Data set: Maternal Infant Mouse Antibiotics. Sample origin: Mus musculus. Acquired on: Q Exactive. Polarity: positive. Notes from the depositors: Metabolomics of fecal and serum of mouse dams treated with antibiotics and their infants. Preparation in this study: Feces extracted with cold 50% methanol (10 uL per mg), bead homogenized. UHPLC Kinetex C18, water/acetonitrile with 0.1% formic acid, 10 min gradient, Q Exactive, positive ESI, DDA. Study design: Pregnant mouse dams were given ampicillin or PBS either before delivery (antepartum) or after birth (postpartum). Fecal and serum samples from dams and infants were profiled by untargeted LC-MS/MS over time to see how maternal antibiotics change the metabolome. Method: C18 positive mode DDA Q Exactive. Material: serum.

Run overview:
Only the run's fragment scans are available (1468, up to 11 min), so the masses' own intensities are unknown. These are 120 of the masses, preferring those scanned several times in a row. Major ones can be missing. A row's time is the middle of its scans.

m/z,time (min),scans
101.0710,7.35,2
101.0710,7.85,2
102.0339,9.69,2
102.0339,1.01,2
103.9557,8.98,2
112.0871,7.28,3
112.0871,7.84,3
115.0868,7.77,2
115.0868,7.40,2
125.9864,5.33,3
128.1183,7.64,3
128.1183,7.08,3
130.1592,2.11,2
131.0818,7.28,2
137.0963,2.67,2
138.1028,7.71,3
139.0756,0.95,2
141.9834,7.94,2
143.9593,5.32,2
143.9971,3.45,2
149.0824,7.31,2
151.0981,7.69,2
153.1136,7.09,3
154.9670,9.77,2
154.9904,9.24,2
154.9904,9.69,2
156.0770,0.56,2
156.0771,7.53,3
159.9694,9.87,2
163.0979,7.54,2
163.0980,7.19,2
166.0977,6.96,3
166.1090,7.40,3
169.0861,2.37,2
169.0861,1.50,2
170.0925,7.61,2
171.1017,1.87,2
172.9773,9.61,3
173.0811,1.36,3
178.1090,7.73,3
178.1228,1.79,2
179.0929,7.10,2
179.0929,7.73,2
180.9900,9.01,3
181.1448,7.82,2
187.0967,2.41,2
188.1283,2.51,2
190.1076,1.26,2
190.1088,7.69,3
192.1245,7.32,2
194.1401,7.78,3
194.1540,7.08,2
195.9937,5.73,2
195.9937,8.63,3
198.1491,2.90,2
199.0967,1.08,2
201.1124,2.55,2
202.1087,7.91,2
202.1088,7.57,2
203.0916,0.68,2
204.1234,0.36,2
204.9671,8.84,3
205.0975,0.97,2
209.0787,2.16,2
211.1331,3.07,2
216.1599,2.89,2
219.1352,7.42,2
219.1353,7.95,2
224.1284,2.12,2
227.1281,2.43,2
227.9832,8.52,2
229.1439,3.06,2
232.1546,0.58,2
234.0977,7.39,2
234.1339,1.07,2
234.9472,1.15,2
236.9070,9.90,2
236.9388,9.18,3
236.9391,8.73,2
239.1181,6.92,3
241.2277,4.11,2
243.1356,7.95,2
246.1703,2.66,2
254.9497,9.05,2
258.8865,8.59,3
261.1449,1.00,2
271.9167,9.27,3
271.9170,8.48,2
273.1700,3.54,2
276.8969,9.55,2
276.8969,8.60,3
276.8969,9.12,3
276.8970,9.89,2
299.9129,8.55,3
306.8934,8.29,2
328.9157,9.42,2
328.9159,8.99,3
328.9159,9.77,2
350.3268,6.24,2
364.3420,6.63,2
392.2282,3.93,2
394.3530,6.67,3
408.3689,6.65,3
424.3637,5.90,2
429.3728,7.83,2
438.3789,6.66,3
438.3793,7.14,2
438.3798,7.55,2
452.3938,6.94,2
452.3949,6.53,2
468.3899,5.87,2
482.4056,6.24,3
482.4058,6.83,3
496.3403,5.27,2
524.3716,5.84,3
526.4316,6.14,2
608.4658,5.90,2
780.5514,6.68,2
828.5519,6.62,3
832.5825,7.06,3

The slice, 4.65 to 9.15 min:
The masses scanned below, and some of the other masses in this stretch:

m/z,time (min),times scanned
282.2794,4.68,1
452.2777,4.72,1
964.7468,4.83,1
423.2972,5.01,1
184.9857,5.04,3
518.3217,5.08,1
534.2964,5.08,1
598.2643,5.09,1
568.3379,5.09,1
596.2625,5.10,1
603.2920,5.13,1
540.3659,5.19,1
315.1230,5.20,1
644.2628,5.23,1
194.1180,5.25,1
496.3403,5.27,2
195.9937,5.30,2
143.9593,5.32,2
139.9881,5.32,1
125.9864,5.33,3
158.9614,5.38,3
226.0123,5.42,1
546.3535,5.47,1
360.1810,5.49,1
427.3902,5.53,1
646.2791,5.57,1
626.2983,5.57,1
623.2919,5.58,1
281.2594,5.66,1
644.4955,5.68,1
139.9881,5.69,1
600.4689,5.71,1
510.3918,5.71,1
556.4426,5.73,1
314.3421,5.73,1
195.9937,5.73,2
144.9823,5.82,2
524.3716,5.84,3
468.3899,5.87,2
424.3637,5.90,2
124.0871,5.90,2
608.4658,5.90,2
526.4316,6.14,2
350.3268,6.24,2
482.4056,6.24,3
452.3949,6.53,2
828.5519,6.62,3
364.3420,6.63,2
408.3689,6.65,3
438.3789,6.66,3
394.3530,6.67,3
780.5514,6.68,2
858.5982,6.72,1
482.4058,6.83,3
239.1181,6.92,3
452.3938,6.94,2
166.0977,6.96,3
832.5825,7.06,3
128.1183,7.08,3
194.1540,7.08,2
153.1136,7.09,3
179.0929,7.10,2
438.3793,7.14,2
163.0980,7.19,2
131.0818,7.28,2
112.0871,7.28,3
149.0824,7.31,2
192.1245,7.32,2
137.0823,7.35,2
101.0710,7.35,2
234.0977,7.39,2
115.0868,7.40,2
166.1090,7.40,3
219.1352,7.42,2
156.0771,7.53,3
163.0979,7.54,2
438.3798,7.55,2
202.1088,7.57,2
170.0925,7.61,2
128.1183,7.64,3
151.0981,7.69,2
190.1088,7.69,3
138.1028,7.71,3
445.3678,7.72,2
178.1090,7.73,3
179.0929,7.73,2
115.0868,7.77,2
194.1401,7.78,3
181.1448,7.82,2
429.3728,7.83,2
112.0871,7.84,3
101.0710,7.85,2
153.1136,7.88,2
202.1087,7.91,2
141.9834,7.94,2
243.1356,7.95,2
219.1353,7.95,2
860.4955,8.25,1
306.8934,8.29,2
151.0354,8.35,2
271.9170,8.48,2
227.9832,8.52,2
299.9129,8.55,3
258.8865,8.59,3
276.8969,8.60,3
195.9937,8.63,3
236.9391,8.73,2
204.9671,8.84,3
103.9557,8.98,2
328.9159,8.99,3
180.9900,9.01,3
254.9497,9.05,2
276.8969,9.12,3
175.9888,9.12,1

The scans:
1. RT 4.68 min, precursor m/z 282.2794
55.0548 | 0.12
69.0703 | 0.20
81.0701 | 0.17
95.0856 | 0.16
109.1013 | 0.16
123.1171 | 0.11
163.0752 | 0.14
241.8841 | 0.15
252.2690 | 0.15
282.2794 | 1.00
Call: Ion C18H36NO+, likely [M+H]+ of C18H35NO; structure open.
Annotated peaks: 55.0548 C4H7+; 69.0703 C5H9+; 81.0701 C6H9+; 95.0856 C7H11+; 109.1013 C8H13+; 123.1171 C9H15+; 252.2690 C17H34N+ loss of CH2O; 282.2794 precursor

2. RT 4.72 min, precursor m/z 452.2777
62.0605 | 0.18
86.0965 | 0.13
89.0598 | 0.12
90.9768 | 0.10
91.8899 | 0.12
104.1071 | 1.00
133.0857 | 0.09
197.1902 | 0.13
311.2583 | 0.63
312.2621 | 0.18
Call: Ion formula probably C21H43NO7P+. Likely class: Glycerophospholipids.
Annotated peaks: 62.0605 C2H8NO+; 86.0965 C5H12N+; 89.0598 C4H9O2+; 104.1071 C5H14NO+; 133.0857 C6H13O3+; 197.1902 C13H25O+; 311.2583 C19H35O3+

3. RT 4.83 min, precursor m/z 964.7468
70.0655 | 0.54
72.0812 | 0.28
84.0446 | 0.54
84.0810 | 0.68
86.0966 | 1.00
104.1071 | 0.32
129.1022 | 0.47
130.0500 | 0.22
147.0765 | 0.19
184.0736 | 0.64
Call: By mass alone: 147.0765 C5H11N2O3+, 130.0500 C5H8NO3+, 129.1022 C6H13N2O+, 104.1071 C5H14NO+, 86.0966 C5H12N+, 84.0810 C5H10N+, 84.0446 C4H6NO+, 72.0812 C4H10N+, 70.0655 C4H8N+. Often a marker: 104.1071 (choline), 84.0810 (lysine or pipecolate immonium), 84.0446 (glutamate or glutamine fragment); isomers are possible. No confident formula. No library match.

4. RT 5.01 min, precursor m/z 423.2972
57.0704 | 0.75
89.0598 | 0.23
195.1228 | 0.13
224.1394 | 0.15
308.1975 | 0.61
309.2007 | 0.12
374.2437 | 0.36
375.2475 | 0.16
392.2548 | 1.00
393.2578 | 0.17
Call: Losses from the precursor: CH5N to 392.2548. By mass alone: 89.0598 C4H9O2+, 57.0704 C4H9+. Often a marker: 89.0598 (polyethylene glycol unit); isomers are possible. Tentative formulas, best first: C22H39N4O4+, score 0.46. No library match.

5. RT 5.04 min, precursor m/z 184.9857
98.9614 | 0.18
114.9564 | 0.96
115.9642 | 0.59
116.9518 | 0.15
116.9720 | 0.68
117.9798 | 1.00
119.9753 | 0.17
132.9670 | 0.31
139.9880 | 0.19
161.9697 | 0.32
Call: Likely inorganic or metal-containing ion.

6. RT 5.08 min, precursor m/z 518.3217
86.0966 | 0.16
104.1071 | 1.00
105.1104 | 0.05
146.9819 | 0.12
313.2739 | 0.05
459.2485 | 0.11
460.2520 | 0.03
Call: C24H50NO7P, seen as [M+Na]+: LPC 16:0. (lysophosphatidylcholine).
Annotated peaks: 86.0966 C5H12N+; 104.1071 C5H14NO+; 146.9819 C2H5NaO4P+; 313.2739 C19H37O3+; 459.2485 C21H41NaO7P+ loss of C3H9N

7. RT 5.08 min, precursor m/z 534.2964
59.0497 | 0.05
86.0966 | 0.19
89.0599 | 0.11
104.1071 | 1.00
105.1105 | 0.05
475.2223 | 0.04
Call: Appears at about the same time as scan 6, and the two masses fit one molecule, C24H50NO7P, as [M+Na]+ there and [M+K]+ here. Probably LPC 16:0, C24H50NO7P, as [M+K]+.
Annotated peaks: 59.0497 C3H7O+; 86.0966 C5H12N+; 104.1071 C5H14NO+; 475.2223 C21H41KO7P+ loss of C3H9N

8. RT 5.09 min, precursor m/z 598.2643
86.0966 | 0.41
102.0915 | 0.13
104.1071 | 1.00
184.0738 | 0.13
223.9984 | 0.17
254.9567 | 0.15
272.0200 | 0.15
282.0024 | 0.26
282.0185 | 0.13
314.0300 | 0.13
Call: By mass alone: 104.1071 C5H14NO+, 102.0915 C5H12NO+, 86.0966 C5H12N+. Often a marker: 104.1071 (choline); isomers are possible. No confident formula. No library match.

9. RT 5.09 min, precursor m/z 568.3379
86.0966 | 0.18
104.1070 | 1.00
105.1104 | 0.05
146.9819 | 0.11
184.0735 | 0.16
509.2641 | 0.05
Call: Ion formula probably C28H52NNaO7P+. Likely class: Glycerophospholipids.
Annotated peaks: 86.0966 C5H12N+; 104.1070 C5H14NO+; 146.9819 C2H5NaO4P+; 509.2641 C25H43NaO7P+ loss of C3H9N

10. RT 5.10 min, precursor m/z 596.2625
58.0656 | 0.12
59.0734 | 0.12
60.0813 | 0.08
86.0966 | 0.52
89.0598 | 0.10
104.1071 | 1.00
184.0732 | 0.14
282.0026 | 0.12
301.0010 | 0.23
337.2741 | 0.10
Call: By mass alone: 104.1071 C5H14NO+, 89.0598 C4H9O2+, 86.0966 C5H12N+, 60.0813 C3H10N+, 58.0656 C3H8N+. Often a marker: 104.1071 (choline); isomers are possible. No confident formula. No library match.

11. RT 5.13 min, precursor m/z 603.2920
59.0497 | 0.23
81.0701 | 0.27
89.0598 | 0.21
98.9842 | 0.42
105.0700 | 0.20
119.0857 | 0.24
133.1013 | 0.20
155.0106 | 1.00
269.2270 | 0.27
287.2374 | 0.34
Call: By mass alone: 133.1013 C10H13+, 119.0857 C9H11+, 105.0700 C8H9+, 89.0598 C4H9O2+, 81.0701 C6H9+, 59.0497 C3H7O+. Often a marker: 89.0598 (polyethylene glycol unit); isomers are possible. No confident formula. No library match.

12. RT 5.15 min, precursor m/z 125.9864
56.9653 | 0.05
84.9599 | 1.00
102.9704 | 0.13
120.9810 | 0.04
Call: Reads as calcium adduct ion (CaC3H4NO2+).

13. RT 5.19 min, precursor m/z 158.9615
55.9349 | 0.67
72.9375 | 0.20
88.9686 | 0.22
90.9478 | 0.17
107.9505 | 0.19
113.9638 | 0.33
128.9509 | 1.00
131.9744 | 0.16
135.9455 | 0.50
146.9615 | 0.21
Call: Likely salt cluster ion.

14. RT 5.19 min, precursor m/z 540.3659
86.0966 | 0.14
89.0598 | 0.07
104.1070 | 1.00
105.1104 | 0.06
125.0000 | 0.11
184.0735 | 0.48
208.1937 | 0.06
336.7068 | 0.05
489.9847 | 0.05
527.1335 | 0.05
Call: Ion C26H55NO8P+, likely [M+H]+ of C26H54NO8P; structure open. Likely class: Glycerophospholipids.
Annotated peaks: 86.0966 C5H12N+; 89.0598 C4H9O2+; 104.1070 C5H14NO+; 125.0000 C2H6O4P+; 184.0735 C5H15NO4P+

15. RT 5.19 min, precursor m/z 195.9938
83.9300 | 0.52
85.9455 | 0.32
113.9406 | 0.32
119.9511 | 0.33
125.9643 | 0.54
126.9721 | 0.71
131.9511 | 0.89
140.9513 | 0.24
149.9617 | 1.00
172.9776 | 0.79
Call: Likely inorganic or metal-containing ion.

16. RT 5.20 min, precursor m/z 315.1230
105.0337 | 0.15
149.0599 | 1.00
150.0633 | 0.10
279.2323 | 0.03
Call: [M+H]+ of C18H18O5, probably Diethylene glycol dibenzoate, O=C(OCCOCCOC(=O)c1ccccc1)c1ccccc1.
Structure candidates for C18H18O5 [M+H]+, most likely first: Diethylene glycol dibenzoate, O=C(OCCOCCOC(=O)c1ccccc1)c1ccccc1, p=84%; other, p=16%
Annotated peaks: 105.0337 C7H5O+ benzoyl; 149.0599 C9H9O2+ (piece *CCOC(=O)c1ccccc1)

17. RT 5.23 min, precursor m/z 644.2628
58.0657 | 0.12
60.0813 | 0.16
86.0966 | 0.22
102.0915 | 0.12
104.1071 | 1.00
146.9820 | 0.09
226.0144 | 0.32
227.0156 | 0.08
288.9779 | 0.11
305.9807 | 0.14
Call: By mass alone: 104.1071 C5H14NO+, 102.0915 C5H12NO+, 86.0966 C5H12N+, 60.0813 C3H10N+, 58.0657 C3H8N+. Often a marker: 104.1071 (choline), 86.0966 (leucine or isoleucine immonium); isomers are possible. No confident formula. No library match.

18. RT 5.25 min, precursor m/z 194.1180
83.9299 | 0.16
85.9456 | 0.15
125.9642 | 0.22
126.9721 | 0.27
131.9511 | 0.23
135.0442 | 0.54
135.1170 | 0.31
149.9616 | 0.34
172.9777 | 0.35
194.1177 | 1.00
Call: Ion formula C11H16NO2+; adduct and structure open. A better scan would help confirm this.

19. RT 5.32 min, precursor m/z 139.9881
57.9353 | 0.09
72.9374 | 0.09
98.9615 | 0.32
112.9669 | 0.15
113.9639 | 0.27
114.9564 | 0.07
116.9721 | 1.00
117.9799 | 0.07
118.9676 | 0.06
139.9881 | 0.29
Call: Likely inorganic or metal-containing ion.

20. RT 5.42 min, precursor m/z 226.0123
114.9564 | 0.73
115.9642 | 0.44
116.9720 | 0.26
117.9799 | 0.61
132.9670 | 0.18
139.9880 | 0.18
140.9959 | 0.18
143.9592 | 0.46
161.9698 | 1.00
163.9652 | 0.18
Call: Likely inorganic or metal-containing ion.

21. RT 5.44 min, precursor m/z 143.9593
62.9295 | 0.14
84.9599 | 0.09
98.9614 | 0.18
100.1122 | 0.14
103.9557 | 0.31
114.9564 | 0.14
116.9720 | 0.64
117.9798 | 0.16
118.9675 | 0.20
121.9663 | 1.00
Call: Likely inorganic or metal-containing ion.

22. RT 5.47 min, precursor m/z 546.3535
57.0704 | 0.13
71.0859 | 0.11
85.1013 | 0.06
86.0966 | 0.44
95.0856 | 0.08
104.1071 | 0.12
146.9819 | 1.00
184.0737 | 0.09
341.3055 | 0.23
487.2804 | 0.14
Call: Ion C26H54NNaO7P+, likely [M+Na]+ of C26H54NO7P; structure open. Likely class: Glycerophospholipids.
Annotated peaks: 57.0704 C4H9+; 71.0859 C5H11+; 85.1013 C6H13+; 86.0966 C5H12N+; 95.0856 C7H11+; 104.1071 C5H14NO+; 146.9819 C2H5NaO4P+; 341.3055 C21H41O3+; 487.2804 C23H45NaO7P+ loss of C3H9N

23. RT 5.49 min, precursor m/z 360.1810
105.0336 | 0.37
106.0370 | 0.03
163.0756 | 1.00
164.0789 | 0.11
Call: Tentatively Di(propylene glycol) dibenzoate, CC(COCC(C)OC(=O)c1ccccc1)OC(=O)c1ccccc1 (C20H22O5, [M+NH4]+). Likely class: Benzene and substituted derivatives.
Structure candidates for C20H22O5 [M+NH4]+, most likely first: Di(propylene glycol) dibenzoate, CC(COCC(C)OC(=O)c1ccccc1)OC(=O)c1ccccc1, p=63%; 2-(2-benzoyloxypropoxy)propyl benzoate, CC(COC(=O)c1ccccc1)OCC(C)OC(=O)c1ccccc1, p=14%; 2-(1-benzoyloxypropan-2-yloxy)propyl benzoate, CC(COC(=O)c1ccccc1)OC(C)COC(=O)c1ccccc1, p=6%; 3-(3-benzoyloxypropoxy)propyl benzoate, O=C(OCCCOCCCOC(=O)c1ccccc1)c1ccccc1, p=4%; other, p=13%
Annotated peaks: 105.0336 C7H5O+; 163.0756 C10H11O2+

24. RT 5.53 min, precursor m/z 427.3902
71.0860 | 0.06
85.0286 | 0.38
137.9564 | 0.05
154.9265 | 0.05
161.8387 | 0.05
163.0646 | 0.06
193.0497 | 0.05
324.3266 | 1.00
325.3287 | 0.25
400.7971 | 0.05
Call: [M+H]+ of C25H50N2O3; a weak lead is carboxymethyl-dimethyl-[3-(octadecanoylamino)propyl]azanium, CCCCCCCCCCCCCCCCCC(=O)NCCC[N+](C)(C)CC(=O)[O-] or something close to it. Likely class: Carboxylic acids and derivatives.
Annotated peaks: 71.0860 C5H11+; 85.0286 C4H5O2+; 324.3266 C21H42NO+

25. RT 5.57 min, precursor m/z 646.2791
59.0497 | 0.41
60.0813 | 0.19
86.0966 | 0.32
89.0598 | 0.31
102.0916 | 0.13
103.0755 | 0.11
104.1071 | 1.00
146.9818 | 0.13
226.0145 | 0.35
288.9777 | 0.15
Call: By mass alone: 104.1071 C5H14NO+, 103.0755 C5H11O2+, 102.0916 C5H12NO+, 89.0598 C4H9O2+, 86.0966 C5H12N+, 60.0813 C3H10N+, 59.0497 C3H7O+. Often a marker: 104.1071 (choline), 89.0598 (polyethylene glycol unit); isomers are possible. No confident formula. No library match.

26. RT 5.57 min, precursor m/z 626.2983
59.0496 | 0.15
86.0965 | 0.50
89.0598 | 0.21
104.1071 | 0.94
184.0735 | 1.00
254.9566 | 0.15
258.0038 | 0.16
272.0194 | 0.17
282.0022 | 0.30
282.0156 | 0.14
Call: By mass alone: 104.1071 C5H14NO+, 89.0598 C4H9O2+, 86.0965 C5H12N+, 59.0496 C3H7O+. Often a marker: 104.1071 (choline), 89.0598 (polyethylene glycol unit); isomers are possible. No confident formula. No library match.

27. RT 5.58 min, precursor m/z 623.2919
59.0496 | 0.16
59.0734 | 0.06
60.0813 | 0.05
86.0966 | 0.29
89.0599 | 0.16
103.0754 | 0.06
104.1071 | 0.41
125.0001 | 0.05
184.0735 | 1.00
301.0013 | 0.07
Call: By mass alone: 104.1071 C5H14NO+, 103.0754 C5H11O2+, 89.0599 C4H9O2+, 86.0966 C5H12N+, 60.0813 C3H10N+, 59.0496 C3H7O+. Often a marker: 104.1071 (choline), 89.0599 (polyethylene glycol unit); isomers are possible. No confident formula. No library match.

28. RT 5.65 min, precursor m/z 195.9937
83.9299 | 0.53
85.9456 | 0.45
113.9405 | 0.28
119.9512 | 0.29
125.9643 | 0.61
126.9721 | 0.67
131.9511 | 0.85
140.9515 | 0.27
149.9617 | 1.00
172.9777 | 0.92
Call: Likely inorganic or metal-containing ion.

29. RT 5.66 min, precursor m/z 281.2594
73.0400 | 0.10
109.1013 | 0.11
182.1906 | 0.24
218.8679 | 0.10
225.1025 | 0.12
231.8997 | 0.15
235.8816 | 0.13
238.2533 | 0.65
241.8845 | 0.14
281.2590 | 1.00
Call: Ion formula probably C17H33N2O+. A better scan would help confirm this.
Annotated peaks: 73.0400 C2H5N2O+; 109.1013 C8H13+; 182.1906 C12H24N+ loss of C5H9NO; 238.2533 C16H32N+ loss of HNCO; 281.2590 precursor

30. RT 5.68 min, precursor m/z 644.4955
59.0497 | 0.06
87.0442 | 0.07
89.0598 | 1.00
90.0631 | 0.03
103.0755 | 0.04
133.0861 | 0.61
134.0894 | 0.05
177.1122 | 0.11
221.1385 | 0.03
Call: Ion C32H70NO11+, likely [M+NH4]+ of C32H66O11; structure open. Likely class: Organooxygen compounds.
Structure candidates for C32H66O11 [M+NH4]+, most likely first: CCCCCCCCCCCCOCCOCCOCCOCCOCCOCCOCCOCCOCCOCCO, p=37%; CC(C)CC(C)CC(CC(C)C)OCCOCCOCCOCCOCCOCCOCCOCCOCCOCCO, p=6%; CCCCCCCCCCC(C)OCCOCCOCCOCCOCCOCCOCCOCCOCCOCCO (in silico), p=4%; other, p=53%
Annotated peaks: 59.0497 C3H7O+; 87.0442 C4H7O2+; 89.0598 C4H9O2+; 103.0755 C5H11O2+; 133.0861 C6H13O3+; 177.1122 C8H17O4+

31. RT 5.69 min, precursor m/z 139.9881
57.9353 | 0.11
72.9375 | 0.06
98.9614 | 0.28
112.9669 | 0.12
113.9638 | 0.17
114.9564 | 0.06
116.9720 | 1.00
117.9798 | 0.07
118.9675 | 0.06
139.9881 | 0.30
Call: Likely inorganic or metal-containing ion.

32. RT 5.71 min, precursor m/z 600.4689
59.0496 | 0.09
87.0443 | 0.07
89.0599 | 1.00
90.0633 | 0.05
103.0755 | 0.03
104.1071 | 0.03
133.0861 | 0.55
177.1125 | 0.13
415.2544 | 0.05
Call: Likely Polidocanol, CCCCCCCCCCCCOCCOCCOCCOCCOCCOCCOCCOCCOCCO or a close isomer (C30H62O10, [M+NH4]+). Likely class: Organooxygen compounds.
Annotated peaks: 59.0496 C3H7O+; 87.0443 C4H7O2+; 89.0599 C4H9O2+; 133.0861 C6H13O3+; 177.1125 C8H17O4+; 415.2544 C18H39O10+

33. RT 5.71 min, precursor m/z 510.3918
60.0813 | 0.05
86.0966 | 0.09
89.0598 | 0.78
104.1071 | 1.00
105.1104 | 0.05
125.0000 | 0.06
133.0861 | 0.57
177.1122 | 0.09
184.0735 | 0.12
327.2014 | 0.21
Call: Ion C26H57NO6P+, likely [M+H]+ of C26H56NO6P; structure open. Likely class: Glycerophospholipids.
Annotated peaks: 60.0813 C3H10N+; 86.0966 C5H12N+; 104.1071 C5H14NO+; 125.0000 C2H6O4P+; 184.0735 C5H15NO4P+

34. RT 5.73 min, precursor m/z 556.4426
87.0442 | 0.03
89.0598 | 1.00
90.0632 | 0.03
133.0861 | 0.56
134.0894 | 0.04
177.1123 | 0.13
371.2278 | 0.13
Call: Likely Octaethylene glycol monododecyl ether, CCCCCCCCCCCCOCCOCCOCCOCCOCCOCCOCCOCCO or a close isomer (C28H58O9, [M+NH4]+). Likely class: Organooxygen compounds.
Annotated peaks: 89.0598 C4H9O2+; 133.0861 C6H13O3+; 177.1123 C8H17O4+; 371.2278 C16H35O9+

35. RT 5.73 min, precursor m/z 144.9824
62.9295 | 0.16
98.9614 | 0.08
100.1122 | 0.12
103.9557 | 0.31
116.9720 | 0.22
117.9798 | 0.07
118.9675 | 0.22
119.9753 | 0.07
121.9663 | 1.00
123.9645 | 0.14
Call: Likely inorganic or metal-containing ion.

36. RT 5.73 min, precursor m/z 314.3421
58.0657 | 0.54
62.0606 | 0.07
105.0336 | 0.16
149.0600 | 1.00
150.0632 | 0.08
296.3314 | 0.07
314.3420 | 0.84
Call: Ion formula probably C20H44NO+.

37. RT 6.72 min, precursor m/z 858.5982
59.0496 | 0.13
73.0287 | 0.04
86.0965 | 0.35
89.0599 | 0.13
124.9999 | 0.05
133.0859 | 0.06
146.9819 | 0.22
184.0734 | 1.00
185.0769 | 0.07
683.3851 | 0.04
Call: A weak lead: PC 42:8, C50H84NO8P, [M+H]+. A better scan would help confirm this.
Annotated peaks: 59.0496 C3H7O+; 86.0965 C5H12N+; 124.9999 C2H6O4P+; 184.0734 C5H15NO4P+

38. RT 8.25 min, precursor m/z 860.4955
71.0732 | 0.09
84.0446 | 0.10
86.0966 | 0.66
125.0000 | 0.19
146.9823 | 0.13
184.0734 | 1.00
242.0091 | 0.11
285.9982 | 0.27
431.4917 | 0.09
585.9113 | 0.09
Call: By mass alone: 86.0966 C5H12N+, 84.0446 C4H6NO+. No confident formula. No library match.

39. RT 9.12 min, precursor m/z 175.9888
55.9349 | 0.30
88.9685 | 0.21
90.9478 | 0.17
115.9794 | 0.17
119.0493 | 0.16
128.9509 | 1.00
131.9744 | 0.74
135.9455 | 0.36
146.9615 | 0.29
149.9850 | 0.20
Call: Likely inorganic or metal-containing ion.

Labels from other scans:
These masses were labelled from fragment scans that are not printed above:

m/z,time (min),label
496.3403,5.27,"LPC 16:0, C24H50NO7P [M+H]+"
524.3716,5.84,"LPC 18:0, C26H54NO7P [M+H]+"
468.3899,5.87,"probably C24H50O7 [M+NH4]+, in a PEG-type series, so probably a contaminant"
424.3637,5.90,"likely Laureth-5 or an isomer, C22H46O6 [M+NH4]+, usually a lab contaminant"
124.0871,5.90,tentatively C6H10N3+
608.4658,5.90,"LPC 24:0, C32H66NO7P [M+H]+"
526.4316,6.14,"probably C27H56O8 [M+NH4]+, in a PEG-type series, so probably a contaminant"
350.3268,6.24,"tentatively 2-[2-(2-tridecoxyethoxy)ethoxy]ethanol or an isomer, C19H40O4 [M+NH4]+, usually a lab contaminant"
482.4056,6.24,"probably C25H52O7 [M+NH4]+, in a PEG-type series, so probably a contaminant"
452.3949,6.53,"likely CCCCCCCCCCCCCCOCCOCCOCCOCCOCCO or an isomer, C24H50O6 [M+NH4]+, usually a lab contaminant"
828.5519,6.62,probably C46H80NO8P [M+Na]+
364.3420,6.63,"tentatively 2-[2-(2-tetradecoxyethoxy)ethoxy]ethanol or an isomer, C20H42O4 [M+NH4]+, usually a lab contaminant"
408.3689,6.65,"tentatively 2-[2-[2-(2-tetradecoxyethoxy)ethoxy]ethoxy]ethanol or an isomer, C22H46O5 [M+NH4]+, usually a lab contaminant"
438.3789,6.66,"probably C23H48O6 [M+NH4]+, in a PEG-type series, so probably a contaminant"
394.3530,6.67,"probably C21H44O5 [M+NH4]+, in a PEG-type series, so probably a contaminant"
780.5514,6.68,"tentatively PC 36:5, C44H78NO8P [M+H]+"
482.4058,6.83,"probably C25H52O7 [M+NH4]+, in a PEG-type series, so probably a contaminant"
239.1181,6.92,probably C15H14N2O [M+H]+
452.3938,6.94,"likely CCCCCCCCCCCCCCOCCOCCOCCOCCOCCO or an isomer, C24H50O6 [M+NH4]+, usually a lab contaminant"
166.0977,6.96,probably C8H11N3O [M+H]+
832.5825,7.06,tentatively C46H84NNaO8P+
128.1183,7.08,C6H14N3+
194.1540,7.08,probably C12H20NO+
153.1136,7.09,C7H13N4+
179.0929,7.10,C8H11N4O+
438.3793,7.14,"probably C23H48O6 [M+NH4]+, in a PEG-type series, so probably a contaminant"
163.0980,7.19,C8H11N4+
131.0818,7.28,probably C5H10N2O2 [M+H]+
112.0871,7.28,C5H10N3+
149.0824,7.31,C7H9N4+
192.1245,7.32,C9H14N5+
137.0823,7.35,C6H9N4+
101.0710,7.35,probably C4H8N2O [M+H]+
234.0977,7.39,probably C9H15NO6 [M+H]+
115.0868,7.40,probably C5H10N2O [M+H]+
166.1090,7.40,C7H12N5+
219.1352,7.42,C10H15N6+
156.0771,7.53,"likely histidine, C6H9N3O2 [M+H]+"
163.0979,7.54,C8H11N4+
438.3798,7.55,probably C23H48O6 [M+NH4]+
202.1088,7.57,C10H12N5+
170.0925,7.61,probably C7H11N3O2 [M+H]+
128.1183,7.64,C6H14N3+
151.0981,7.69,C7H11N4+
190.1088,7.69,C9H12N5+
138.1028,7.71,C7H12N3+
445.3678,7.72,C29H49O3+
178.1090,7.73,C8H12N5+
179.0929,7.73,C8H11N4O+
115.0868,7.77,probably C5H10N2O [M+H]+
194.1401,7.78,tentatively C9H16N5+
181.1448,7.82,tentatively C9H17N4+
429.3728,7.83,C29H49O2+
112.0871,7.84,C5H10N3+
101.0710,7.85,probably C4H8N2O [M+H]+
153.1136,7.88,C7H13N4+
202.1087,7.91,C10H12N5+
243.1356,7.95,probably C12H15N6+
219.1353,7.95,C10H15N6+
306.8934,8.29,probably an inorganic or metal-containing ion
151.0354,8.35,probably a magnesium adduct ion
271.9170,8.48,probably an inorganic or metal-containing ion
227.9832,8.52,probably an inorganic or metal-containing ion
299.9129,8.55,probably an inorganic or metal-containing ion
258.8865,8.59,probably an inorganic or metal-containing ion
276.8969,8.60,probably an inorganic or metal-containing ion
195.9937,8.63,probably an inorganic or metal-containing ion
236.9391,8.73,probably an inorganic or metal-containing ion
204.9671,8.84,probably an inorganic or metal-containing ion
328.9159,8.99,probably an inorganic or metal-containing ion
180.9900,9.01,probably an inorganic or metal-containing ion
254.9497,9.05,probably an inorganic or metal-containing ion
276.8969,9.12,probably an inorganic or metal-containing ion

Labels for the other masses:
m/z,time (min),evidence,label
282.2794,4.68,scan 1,probably C18H35NO [M+H]+
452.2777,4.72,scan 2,tentatively C21H43NO7P+
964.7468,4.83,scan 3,not assigned
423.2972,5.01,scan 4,not assigned
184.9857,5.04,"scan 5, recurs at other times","probably an inorganic or metal-containing ion (perhaps background, or a peak's tail)"
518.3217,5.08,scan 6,"putatively LPC 16:0, C24H50NO7P [M+Na]+"
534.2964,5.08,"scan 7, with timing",probably [M+K]+ of the molecule that gives 518.3217 (putatively LPC 16:0)
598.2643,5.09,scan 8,not assigned
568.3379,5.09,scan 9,tentatively C28H52NNaO7P+
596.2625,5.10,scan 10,not assigned
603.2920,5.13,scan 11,not assigned
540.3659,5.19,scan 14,probably C26H54NO8P [M+H]+
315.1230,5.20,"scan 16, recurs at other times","likely Diethylene glycol dibenzoate, C18H18O5 [M+H]+, usually a lab contaminant (perhaps background, or a peak's tail)"
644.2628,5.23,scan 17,not assigned
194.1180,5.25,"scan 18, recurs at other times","probably C11H16NO2+ (perhaps background, or a peak's tail)"
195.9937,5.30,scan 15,probably an inorganic or metal-containing ion
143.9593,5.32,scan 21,probably an inorganic or metal-containing ion
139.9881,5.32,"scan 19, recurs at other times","probably an inorganic or metal-containing ion (perhaps background, or a peak's tail)"
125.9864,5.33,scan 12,probably a calcium adduct ion
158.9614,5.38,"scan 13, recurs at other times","probably a salt cluster ion (perhaps background, or a peak's tail)"
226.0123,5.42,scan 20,probably an inorganic or metal-containing ion
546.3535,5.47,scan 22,probably C26H54NO7P [M+Na]+
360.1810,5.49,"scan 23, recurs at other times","tentatively Di(propylene glycol) dibenzoate, C20H22O5 [M+NH4]+, usually a lab contaminant (perhaps background, or a peak's tail)"
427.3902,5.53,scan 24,"tentatively carboxymethyl-dimethyl-[3-(octadecanoylamino)propyl]azanium or an isomer, C25H50N2O3 [M+H]+, usually a lab contaminant"
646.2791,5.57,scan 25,not assigned
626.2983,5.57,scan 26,not assigned
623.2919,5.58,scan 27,not assigned
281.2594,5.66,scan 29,tentatively C17H33N2O+
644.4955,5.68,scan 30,"probably C32H66O11 [M+NH4]+, in a PEG-type series, so probably a contaminant"
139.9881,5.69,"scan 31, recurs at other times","probably an inorganic or metal-containing ion (perhaps background, or a peak's tail)"
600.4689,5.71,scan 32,"likely Polidocanol or an isomer, C30H62O10 [M+NH4]+, usually a lab contaminant"
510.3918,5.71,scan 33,probably C26H56NO6P [M+H]+
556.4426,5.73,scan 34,"likely Octaethylene glycol monododecyl ether or an isomer, C28H58O9 [M+NH4]+, usually a lab contaminant"
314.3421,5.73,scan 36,tentatively C20H44NO+
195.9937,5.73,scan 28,probably an inorganic or metal-containing ion
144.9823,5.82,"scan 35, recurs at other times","probably an inorganic or metal-containing ion (perhaps background, or a peak's tail)"
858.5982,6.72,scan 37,"tentatively PC 42:8, C50H84NO8P [M+H]+"
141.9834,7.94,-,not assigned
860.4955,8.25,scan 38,not assigned
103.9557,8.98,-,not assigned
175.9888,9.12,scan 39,probably an inorganic or metal-containing ion

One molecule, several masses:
- At 5.08 min, 2 masses probably come from one molecule, putatively LPC 16:0 (C24H50NO7P): 518.3217 [M+Na]+ and 534.2964 [M+K]+.